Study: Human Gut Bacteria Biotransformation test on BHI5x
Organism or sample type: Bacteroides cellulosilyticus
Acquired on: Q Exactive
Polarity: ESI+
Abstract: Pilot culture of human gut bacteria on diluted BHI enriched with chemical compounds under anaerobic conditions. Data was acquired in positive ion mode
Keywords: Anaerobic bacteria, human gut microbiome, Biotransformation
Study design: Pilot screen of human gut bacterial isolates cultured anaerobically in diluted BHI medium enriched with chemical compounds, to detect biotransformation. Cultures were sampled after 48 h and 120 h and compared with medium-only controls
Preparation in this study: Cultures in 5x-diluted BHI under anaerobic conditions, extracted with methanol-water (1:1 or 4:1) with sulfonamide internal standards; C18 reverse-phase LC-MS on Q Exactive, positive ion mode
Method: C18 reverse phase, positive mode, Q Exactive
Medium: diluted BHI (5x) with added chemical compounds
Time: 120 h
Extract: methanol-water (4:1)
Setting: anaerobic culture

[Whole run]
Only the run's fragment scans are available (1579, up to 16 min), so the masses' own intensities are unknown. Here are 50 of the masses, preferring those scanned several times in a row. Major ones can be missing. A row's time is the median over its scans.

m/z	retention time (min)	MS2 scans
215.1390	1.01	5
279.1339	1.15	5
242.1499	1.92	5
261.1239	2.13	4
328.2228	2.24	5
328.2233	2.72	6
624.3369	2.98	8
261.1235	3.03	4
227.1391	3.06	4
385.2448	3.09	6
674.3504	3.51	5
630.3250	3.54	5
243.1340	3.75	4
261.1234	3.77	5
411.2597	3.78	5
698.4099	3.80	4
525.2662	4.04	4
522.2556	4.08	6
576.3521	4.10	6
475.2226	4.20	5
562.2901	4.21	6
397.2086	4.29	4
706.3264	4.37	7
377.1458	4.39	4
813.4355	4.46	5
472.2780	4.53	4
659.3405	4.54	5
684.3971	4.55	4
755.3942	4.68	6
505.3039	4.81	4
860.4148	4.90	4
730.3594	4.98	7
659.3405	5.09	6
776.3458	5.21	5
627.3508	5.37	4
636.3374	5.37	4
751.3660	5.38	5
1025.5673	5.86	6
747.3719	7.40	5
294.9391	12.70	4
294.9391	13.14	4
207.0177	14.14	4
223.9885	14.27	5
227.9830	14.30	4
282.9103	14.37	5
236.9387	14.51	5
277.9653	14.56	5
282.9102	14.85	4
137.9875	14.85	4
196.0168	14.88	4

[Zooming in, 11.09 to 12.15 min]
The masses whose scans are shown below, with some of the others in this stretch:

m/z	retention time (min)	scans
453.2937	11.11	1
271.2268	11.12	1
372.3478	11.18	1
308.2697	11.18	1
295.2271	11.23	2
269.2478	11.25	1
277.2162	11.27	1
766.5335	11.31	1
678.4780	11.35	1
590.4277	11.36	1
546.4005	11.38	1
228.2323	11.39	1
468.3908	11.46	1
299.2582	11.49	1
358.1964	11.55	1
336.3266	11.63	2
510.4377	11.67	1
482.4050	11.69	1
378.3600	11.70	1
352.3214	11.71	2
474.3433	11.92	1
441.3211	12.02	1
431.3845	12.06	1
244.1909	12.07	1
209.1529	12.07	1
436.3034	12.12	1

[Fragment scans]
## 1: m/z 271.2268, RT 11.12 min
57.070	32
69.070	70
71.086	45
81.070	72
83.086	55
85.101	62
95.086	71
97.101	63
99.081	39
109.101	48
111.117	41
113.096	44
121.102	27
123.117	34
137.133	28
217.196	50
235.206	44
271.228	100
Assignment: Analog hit: 8-hydroxy-8-(3-octyloxiran-2-yl)octanoic acid | CCCCCCCCC1OC1C(O)CCCCCCC(=O)O | [M+H-H2O]+ | delta -26.0157 | -C2H2. That gives C16H31O3+. The formula is firmer than the structure.
Assigned peaks: 57.070 C4H9+; 69.070 C5H9+; 71.086 C5H11+; 81.070 C6H9+ (loss of C10H22O3); 83.086 C6H11+ (loss of C10H20O3); 85.101 C6H13+ (loss of C10H18O3); 95.086 C7H11+ (loss of C9H20O3); 97.101 C7H13+ (loss of C9H18O3); 99.081 C6H11O+ (loss of C10H20O2); 109.101 C8H13+ (loss of C8H18O3); 111.117 C8H15+ (loss of C8H16O3); 121.102 C9H13+; 123.117 C9H15+ (loss of C7H16O3); 137.133 C10H17+ (loss of C6H14O3); 217.196 C16H25+ (loss of 3 H2O); 235.206 C16H27O+ (loss of 2 H2O); 271.228 C16H31O3+ precursor

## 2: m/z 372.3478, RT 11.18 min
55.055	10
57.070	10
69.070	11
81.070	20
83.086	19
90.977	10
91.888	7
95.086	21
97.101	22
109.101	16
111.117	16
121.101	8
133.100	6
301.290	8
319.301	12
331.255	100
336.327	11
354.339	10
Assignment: The ion is C22H46NO3+. Estimated probability 0.95.
Assigned peaks: 55.055 C4H7+; 57.070 C4H9+; 69.070 C5H9+; 81.070 C6H9+; 83.086 C6H11+; 95.086 C7H11+; 97.101 C7H13+; 109.101 C8H13+; 111.117 C8H15+; 121.101 C9H13+; 301.290 C22H37+; 319.301 C22H39O+ (loss of 2 H2O + NH3); 336.327 C22H42NO+ (loss of 2 H2O)

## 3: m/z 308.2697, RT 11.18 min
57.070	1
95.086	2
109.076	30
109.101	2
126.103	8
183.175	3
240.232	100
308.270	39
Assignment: Ion C18H34N3O+, likely [M+H]+ of C18H33N3O; structure open. Estimated probability 0.99.
Assigned peaks: 109.076 C6H9N2+ (loss of C12H25NO); 126.103 C6H12N3+ (loss of C12H22O); 240.232 C15H30NO+ (loss of C3H4N2); 308.270 C18H34N3O+ precursor
Candidates for C18H33N3O [M+H]+, with the chance of each: CCCCCCCCCCCC(=O)NCCCn1cccn1 (in silico), p=0.15; N-(3-imidazol-1-ylpropyl)dodecanamide, CCCCCCCCCCCC(=O)NCCCn1ccnc1, p=0.03; none of these, p=0.82

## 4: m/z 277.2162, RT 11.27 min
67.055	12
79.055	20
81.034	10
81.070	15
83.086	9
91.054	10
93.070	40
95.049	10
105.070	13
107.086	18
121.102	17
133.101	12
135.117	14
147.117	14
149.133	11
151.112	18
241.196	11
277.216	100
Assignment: The ion is C18H29O2+. Estimated probability 1.00.
Assigned peaks: 67.055 C5H7+; 79.055 C6H7+ (loss of C12H22O2); 81.034 C5H5O+ (loss of C13H24O); 81.070 C6H9+ (loss of C12H20O2); 83.086 C6H11+ (loss of C12H18O2); 91.054 C7H7+ (loss of C11H22O2); 93.070 C7H9+ (loss of C11H20O2); 95.049 C6H7O+ (loss of C12H22O); 105.070 C8H9+ (loss of C10H20O2); 107.086 C8H11+ (loss of C10H18O2); 121.102 C9H13+ (loss of C9H16O2); 133.101 C10H13+ (loss of C8H16O2); 135.117 C10H15+ (loss of C8H14O2); 147.117 C11H15+ (loss of C7H14O2); 149.133 C11H17+ (loss of C7H12O2); 151.112 C10H15O+ (loss of C8H14O); 241.196 C18H25+ (loss of 2 H2O); 277.216 C18H29O2+ precursor

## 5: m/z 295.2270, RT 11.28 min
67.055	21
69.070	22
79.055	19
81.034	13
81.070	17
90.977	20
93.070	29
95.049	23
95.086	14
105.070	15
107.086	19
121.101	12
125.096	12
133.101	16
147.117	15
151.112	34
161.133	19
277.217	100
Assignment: A weak lead: FA 18:3;O, C18H30O3, [M+H]+. Estimated probability 0.55.
Assigned peaks: 67.055 C5H7+; 69.070 C5H9+; 79.055 C6H7+; 81.034 C5H5O+; 81.070 C6H9+; 93.070 C7H9+; 95.049 C6H7O+; 95.086 C7H11+; 105.070 C8H9+ (loss of C10H22O3); 107.086 C8H11+ (loss of C10H20O3); 121.101 C9H13+ (loss of C9H18O3); 125.096 C8H13O+ (loss of C10H18O2); 133.101 C10H13+ (loss of C8H18O3); 147.117 C11H15+ (loss of C7H16O3); 151.112 C10H15O+ (loss of C8H16O2); 161.133 C12H17+ (loss of C6H14O3); 277.217 C18H29O2+ (loss of H2O)

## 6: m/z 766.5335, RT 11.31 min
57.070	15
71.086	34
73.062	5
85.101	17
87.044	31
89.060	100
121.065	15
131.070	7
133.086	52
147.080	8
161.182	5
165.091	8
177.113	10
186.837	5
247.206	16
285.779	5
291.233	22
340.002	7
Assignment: Tentatively CCCCCCCCCc1ccc(OCCOCCOCCOCCOCCOCCOCCOCCOCCOCCOCCOCCO)cc1 or a related isomer (C39H72O13, [M+NH4]+). Estimated probability 0.53.
Assigned peaks: 57.070 C4H9+; 71.086 C5H11+; 85.101 C6H13+; 87.044 C4H7O2+; 89.060 C4H9O2+; 121.065 C8H9O+; 131.070 C6H11O3+; 133.086 C6H13O3+; 147.080 C10H11O+; 165.091 C10H13O2+; 177.113 C8H17O4+; 247.206 C17H27O+; 291.233 C19H31O2+
Candidates for C39H72O13 [M+NH4]+, with the chance of each: CCCCCCCCCc1ccc(OCCOCCOCCOCCOCCOCCOCCOCCOCCOCCOCCOCCO)cc1, p=0.34; CCCCCCC(C)(C)c1ccc(OCCOCCOCCOCCOCCOCCOCCOCCOCCOCCOCCOCCO)cc1, p=0.10; CCC(C)CCC(CC)c1ccc(OCCOCCOCCOCCOCCOCCOCCOCCOCCOCCOCCOCCO)cc1, p=0.06; CCCCC(CCCC)c1ccc(OCCOCCOCCOCCOCCOCCOCCOCCOCCOCCOCCOCCO)cc1, p=0.03; none of these, p=0.47

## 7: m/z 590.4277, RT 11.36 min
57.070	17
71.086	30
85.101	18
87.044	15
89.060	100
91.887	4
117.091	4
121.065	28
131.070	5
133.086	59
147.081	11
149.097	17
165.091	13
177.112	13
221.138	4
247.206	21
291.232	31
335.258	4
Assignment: Ion C31H60NO9+, likely [M+NH4]+ of C31H56O9; structure open. Estimated probability 0.97.
Assigned peaks: 57.070 C4H9+; 71.086 C5H11+; 85.101 C6H13+; 87.044 C4H7O2+; 117.091 C6H13O2+; 121.065 C8H9O+; 131.070 C6H11O3+; 147.081 C10H11O+; 149.097 C10H13O+; 165.091 C10H13O2+; 247.206 C17H27O+; 291.232 C19H31O2+
Candidates for C31H56O9 [M+NH4]+, with the chance of each: CCCCCCCCCc1ccc(OCCOCCOCCOCCOCCOCCOCCOCCO)cc1, p=0.42; CCCCCCC(C)(C)c1ccc(OCCOCCOCCOCCOCCOCCOCCOCCO)cc1, p=0.07; CCC(C)CCC(CC)c1ccc(OCCOCCOCCOCCOCCOCCOCCOCCO)cc1, p=0.03; none of these, p=0.48

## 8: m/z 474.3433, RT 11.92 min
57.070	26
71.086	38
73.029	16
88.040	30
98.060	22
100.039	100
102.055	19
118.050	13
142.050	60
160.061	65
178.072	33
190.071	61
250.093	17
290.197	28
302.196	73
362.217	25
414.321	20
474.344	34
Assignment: Ion C25H48NO7+, likely [M+H]+ of C25H47NO7; structure open. Estimated probability 0.84.
Assigned peaks: 57.070 C4H9+; 71.086 C5H11+; 73.029 C3H5O2+; 88.040 C3H6NO2+; 98.060 C5H8NO+; 100.039 C4H6NO2+; 102.055 C4H8NO2+; 118.050 C4H8NO3+; 142.050 C6H8NO3+; 160.061 C6H10NO4+; 178.072 C6H12NO5+; 190.071 C7H12NO5+; 250.093 C9H16NO7+; 290.197 C14H28NO5+ (loss of C11H20O2); 302.196 C15H28NO5+ (loss of C10H20O2); 362.217 C17H32NO7+ (loss of C8H16); 414.321 C23H44NO5+ (loss of C2H4O2); 474.344 C25H48NO7+ precursor

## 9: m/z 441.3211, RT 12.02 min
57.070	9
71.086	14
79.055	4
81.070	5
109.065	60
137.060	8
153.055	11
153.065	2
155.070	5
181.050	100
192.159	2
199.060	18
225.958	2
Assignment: Best ion formula, uncertain: C25H45O6+. Estimated probability 0.59.
Assigned peaks: 57.070 C4H9+; 71.086 C5H11+; 81.070 C6H9+; 109.065 C7H9O+; 137.060 C8H9O2+; 153.055 C8H9O3+; 155.070 C8H11O3+; 181.050 C9H9O4+; 199.060 C9H11O5+
Candidates for C25H44O6 [M+H]+, with the chance of each: 3,4-bis(2-ethylhexoxycarbonyl)cyclohexane-1-carboxylic acid, CCCCC(CC)COC(=O)C1CCC(C(=O)O)CC1C(=O)OCC(CC)CCCC, p=0.09; 3,5-bis(2-ethylhexoxycarbonyl)cyclohexane-1-carboxylic acid, CCCCC(CC)COC(=O)C1CC(C(=O)O)CC(C(=O)OCC(CC)CCCC)C1, p=0.05; 2,5-bis(2-ethylhexoxycarbonyl)cyclohexane-1-carboxylic acid, CCCCC(CC)COC(=O)C1CCC(C(=O)OCC(CC)CCCC)C(C(=O)O)C1, p=0.05; CC(C)CCCCCOC(=O)C1CCC(C(=O)O)CC1C(=O)OCCCCCC(C)C, p=0.04; 3,4-bis(octoxycarbonyl)cyclohexane-1-carboxylic acid, CCCCCCCCOC(=O)C1CCC(C(=O)O)CC1C(=O)OCCCCCCCC, p=0.03; none of these, p=0.74

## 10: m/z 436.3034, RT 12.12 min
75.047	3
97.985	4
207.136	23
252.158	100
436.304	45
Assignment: Best ion formula, uncertain: C23H43NNaO5+. Estimated probability 0.72.
Assigned peaks: 207.136 C11H20NaO2+; 252.158 C12H23NNaO3+ (loss of C11H20O2); 436.304 C23H43NNaO5+ precursor
Candidates for C23H43NO5 [M+Na]+, with the chance of each: Glu-C18:0, CCCCCCCCCCCCCCCCCC(=O)NC(CCC(=O)O)C(=O)O, p=0.35; none of these, p=0.65

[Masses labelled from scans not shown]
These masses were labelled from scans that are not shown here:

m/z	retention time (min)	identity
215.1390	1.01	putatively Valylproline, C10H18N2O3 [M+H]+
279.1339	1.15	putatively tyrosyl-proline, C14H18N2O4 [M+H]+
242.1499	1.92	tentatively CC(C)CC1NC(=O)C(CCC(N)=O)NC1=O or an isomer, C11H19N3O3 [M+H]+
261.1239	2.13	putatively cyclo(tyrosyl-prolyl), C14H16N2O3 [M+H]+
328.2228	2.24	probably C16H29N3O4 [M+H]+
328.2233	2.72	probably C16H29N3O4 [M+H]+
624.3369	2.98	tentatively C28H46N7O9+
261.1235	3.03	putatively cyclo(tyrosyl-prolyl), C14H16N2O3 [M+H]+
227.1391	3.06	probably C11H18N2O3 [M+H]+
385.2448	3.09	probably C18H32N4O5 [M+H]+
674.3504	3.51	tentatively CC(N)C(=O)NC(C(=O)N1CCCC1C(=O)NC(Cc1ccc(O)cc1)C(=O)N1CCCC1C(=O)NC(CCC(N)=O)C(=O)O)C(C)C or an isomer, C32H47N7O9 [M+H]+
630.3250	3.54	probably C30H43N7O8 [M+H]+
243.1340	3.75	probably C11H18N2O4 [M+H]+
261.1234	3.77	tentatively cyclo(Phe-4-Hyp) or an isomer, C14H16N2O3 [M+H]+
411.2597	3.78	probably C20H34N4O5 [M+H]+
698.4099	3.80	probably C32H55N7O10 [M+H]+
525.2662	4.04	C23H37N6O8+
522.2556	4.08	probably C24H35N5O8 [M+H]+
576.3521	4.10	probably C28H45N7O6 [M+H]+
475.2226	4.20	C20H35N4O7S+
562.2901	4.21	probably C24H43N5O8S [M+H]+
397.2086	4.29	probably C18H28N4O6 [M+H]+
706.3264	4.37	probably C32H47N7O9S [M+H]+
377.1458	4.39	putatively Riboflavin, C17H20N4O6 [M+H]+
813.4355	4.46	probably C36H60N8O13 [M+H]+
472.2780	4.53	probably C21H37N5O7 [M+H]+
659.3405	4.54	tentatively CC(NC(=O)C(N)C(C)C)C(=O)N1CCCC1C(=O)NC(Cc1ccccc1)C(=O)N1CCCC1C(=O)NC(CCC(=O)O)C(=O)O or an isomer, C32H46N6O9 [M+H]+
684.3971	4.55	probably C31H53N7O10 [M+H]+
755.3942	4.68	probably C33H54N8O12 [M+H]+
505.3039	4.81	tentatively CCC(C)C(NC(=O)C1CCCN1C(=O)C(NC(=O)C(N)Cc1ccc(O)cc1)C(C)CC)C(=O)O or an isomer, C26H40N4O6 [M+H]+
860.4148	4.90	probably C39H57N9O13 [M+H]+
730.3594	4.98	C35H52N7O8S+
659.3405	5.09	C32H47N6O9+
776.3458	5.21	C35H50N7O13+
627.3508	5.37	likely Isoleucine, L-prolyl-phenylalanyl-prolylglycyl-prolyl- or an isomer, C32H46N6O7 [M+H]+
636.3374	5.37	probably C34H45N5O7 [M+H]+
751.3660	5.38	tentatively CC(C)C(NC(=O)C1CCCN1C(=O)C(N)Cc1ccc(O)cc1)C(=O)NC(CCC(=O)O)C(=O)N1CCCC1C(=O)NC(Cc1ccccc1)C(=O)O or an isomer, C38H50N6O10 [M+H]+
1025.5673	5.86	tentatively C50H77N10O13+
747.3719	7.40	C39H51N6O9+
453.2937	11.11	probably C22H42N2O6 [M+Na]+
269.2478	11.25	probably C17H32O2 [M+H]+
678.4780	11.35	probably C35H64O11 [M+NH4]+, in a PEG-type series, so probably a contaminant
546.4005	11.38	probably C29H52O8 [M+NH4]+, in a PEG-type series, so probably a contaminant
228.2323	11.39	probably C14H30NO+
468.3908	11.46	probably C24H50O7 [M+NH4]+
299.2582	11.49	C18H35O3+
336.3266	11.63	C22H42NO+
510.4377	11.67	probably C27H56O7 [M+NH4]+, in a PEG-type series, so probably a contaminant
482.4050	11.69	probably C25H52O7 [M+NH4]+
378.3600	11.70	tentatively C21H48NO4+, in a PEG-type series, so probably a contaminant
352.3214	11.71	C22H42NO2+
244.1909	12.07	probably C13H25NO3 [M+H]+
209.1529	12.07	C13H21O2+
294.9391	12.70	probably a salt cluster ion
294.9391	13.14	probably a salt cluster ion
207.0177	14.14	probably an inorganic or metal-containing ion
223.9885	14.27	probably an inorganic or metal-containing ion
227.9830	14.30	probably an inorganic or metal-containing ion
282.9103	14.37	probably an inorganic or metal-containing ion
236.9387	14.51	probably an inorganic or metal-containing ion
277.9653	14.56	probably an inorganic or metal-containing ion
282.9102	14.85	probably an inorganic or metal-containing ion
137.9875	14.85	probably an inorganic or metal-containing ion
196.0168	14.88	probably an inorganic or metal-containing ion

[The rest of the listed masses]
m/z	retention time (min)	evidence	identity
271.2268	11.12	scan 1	C16H31O3+
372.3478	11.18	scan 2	C22H46NO3+
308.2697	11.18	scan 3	probably C18H33N3O [M+H]+
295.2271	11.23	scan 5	tentatively FA 18:3;O, C18H30O3 [M+H]+
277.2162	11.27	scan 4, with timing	probably [M+H-H2O]+ of the molecule that gives 295.2271 (tentatively FA 18:3;O)
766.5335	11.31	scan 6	tentatively CCCCCCCCCc1ccc(OCCOCCOCCOCCOCCOCCOCCOCCOCCOCCOCCOCCO)cc1 or an isomer, C39H72O13 [M+NH4]+, usually a lab contaminant
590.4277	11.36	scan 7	probably C31H56O9 [M+NH4]+, in a PEG-type series, so probably a contaminant
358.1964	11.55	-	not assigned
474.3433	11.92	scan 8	probably C25H47NO7 [M+H]+
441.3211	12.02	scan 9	tentatively C25H45O6+
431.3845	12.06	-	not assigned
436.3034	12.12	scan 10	tentatively C23H43NNaO5+

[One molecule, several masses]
- At 11.23 min, 2 masses probably come from one molecule, tentatively FA 18:3;O (C18H30O3): 295.2271 [M+H]+ and 277.2162 [M+H-H2O]+.